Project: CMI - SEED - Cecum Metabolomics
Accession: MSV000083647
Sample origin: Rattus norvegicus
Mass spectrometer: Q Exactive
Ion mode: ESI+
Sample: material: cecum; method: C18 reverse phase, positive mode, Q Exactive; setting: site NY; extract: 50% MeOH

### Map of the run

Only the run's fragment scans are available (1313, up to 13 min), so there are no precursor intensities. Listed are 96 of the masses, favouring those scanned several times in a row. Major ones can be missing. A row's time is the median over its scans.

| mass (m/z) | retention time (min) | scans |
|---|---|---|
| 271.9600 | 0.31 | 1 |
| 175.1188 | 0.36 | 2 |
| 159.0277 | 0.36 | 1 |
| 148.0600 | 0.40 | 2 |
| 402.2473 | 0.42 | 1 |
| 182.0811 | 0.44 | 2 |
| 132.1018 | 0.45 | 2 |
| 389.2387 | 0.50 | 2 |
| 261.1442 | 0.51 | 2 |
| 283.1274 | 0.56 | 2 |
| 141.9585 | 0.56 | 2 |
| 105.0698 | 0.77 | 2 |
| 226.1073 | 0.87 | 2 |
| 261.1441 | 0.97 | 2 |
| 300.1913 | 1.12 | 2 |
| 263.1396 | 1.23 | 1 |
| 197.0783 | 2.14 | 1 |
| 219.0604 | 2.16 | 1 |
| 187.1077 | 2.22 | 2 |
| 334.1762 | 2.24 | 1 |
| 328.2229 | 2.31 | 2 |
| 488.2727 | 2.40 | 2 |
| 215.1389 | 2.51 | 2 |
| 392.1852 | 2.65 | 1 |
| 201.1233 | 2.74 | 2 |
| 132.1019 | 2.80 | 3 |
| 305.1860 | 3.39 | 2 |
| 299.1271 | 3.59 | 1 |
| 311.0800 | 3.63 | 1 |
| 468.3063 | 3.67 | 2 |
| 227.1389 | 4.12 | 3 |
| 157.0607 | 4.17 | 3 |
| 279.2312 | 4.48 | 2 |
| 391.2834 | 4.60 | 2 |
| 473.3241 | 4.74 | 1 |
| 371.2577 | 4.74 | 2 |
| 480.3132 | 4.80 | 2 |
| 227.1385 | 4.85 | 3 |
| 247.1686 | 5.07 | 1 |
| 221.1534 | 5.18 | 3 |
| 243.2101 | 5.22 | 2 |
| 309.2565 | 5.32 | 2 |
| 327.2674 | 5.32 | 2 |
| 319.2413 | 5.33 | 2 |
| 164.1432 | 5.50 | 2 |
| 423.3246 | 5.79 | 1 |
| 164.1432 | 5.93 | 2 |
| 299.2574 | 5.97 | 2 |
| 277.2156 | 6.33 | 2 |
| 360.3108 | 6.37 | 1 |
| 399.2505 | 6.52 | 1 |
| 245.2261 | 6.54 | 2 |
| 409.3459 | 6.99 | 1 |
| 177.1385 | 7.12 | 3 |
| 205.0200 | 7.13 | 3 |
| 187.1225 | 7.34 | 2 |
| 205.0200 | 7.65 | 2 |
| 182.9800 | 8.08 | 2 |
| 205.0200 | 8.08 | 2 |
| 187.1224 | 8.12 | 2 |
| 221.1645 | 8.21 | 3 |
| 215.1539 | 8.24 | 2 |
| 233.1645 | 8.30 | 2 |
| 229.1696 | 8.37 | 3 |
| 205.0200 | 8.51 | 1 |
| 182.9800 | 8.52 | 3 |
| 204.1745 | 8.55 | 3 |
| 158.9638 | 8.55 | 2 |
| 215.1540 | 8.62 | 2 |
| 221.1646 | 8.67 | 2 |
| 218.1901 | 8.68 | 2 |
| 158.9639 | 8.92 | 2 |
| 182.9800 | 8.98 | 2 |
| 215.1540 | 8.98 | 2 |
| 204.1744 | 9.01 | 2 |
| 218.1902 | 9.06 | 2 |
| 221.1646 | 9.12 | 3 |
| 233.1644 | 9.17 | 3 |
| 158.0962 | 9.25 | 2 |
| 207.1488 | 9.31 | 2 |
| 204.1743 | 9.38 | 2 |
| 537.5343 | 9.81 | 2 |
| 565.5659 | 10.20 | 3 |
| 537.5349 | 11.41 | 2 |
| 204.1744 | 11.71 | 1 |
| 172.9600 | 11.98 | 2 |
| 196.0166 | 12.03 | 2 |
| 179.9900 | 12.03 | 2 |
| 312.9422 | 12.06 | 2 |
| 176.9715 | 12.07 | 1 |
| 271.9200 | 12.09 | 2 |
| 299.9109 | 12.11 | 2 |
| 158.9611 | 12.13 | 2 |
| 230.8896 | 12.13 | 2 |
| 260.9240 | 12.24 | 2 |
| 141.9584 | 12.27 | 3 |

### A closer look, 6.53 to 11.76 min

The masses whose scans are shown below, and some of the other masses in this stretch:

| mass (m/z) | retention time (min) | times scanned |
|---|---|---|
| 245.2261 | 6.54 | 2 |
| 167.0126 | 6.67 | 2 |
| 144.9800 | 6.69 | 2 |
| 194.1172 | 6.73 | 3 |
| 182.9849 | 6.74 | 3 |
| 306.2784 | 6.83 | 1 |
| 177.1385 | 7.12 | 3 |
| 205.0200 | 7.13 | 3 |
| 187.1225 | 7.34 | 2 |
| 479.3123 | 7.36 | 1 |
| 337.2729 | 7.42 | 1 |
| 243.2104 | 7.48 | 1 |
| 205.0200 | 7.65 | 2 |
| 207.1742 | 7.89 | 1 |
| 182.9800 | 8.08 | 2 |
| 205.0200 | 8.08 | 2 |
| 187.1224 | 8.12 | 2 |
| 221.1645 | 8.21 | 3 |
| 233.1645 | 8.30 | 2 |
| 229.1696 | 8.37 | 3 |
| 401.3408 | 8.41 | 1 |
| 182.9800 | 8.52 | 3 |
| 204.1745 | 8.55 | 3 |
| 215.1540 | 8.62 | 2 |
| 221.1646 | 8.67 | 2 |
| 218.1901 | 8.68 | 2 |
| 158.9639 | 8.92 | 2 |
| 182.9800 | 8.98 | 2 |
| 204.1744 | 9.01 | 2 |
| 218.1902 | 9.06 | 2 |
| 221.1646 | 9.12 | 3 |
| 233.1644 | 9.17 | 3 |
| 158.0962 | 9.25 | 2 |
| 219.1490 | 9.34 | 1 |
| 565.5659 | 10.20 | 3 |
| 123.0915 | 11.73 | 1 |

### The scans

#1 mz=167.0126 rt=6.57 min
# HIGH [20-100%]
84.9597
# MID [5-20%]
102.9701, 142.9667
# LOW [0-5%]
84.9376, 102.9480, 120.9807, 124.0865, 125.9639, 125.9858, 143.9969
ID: Reads as inorganic or metal-containing ion. Confidence 0.80.

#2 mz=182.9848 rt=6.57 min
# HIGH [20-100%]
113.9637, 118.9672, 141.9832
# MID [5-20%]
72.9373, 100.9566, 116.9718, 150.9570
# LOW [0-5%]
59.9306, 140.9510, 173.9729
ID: Reads as inorganic or metal-containing ion. Confidence 0.80.

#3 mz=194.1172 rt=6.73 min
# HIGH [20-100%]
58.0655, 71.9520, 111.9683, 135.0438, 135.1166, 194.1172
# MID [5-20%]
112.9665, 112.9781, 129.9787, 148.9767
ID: Likely formula C11H16NO2 ([M]+, ion C11H16NO2+).

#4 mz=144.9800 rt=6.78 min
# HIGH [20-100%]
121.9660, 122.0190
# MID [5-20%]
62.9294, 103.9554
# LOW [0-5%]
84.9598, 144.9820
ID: Reads as inorganic or metal-containing ion. Confidence 0.80.

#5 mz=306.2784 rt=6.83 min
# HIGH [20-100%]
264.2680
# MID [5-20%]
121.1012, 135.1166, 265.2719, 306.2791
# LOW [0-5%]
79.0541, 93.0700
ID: Peaks explained: 264.2680 C18H34N+, 135.1166 C10H15+, 121.1012 C9H13+. Tentative composition C20H36NO+. Confidence 0.74.

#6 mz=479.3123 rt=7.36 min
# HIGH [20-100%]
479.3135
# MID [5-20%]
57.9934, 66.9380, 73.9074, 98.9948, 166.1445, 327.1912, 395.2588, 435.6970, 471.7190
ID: Tentative composition C26H48KO5+. This ion alone may not settle the call.

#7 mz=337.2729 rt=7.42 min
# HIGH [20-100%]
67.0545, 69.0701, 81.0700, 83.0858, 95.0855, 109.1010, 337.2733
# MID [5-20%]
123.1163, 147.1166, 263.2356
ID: Peaks explained: 109.1010 C8H13+, 95.0855 C7H11+, 83.0858 C6H11+, 81.0700 C6H9+, 69.0701 C5H9+, 67.0545 C5H7+. The ion is C21H37O3+. Confidence 1.00.

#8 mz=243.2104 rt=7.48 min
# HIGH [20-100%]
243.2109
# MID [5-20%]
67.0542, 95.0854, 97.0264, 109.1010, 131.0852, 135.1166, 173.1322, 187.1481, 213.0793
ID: Fragments: 173.1322 C13H17+, 135.1166 C10H15+, 109.1010 C8H13+. Tentative composition C18H27+. Confidence 0.76.

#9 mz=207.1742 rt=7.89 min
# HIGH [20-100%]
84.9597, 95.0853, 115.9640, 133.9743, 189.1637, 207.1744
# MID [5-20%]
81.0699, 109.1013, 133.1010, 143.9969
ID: Assigned ions: 189.1637 C14H21+, 95.0853 C7H11+. Likely formula C14H22O ([M+H]+, ion C14H23O+).

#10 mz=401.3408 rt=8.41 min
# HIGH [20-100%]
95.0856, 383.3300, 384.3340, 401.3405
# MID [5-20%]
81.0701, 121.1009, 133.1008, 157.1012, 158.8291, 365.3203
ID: Assigned ions: 383.3300 C27H43O+, 365.3203 C27H41+, 157.1012 C12H13+, 133.1008 C10H13+, 121.1009 C9H13+, 95.0856 C7H11+. The ion is C27H45O2+. Confidence 1.00. Likely class: Steroids and steroid derivatives.

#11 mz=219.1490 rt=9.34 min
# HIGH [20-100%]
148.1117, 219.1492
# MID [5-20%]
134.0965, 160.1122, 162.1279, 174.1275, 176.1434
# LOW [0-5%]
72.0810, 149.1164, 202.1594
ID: Fragment formulas: 176.1434 C12H18N+, 162.1279 C11H16N+, 148.1117 C10H14N+, 134.0965 C9H12N+. Likely formula C13H18N2O ([M+H]+, ion C13H19N2O+). Confidence 0.84.

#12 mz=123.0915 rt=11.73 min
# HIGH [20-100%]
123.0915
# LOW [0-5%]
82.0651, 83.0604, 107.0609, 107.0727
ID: Fragments: 107.0609 C6H7N2+, 83.0604 C4H7N2+, 82.0651 C5H8N+. The ion is C7H11N2+. Confidence 1.00.

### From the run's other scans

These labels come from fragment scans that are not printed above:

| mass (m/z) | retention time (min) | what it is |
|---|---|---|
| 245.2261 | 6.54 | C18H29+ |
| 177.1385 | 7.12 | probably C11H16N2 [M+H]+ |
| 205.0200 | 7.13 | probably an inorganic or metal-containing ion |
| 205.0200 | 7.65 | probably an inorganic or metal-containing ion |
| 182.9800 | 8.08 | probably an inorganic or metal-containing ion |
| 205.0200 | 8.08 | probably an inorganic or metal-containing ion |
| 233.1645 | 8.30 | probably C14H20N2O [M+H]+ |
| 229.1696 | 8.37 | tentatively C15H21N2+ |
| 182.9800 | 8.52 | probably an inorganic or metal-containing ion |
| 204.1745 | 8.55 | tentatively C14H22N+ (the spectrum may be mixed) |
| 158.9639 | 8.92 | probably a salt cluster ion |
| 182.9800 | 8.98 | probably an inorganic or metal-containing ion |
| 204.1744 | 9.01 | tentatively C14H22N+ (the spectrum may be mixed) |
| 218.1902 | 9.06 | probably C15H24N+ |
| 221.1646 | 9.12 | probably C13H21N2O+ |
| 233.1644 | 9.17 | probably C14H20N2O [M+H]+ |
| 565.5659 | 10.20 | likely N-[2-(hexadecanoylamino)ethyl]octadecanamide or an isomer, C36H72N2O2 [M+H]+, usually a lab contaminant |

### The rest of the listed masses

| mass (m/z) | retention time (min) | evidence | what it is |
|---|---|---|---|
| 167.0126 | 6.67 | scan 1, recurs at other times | probably an inorganic or metal-containing ion (perhaps background, or a peak's tail) |
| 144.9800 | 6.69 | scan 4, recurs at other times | probably an inorganic or metal-containing ion (perhaps background, or a peak's tail) |
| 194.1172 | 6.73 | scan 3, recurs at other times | probably C11H16NO2 [M]+ (perhaps background, or a peak's tail) |
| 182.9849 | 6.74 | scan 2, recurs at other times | probably an inorganic or metal-containing ion (perhaps background, or a peak's tail) |
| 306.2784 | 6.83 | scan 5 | tentatively C20H36NO+ |
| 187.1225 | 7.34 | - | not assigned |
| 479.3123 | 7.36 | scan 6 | tentatively C26H48KO5+ |
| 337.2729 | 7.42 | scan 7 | C21H37O3+ |
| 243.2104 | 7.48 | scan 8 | tentatively C18H27+ |
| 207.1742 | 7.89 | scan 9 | probably C14H22O [M+H]+ |
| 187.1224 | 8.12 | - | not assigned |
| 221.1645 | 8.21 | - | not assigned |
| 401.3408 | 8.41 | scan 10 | C27H45O2+ |
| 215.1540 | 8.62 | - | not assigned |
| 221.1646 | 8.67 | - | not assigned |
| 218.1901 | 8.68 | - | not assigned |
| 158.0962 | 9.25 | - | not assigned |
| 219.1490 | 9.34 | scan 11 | probably C13H18N2O [M+H]+ |
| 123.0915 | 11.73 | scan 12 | C7H11N2+ |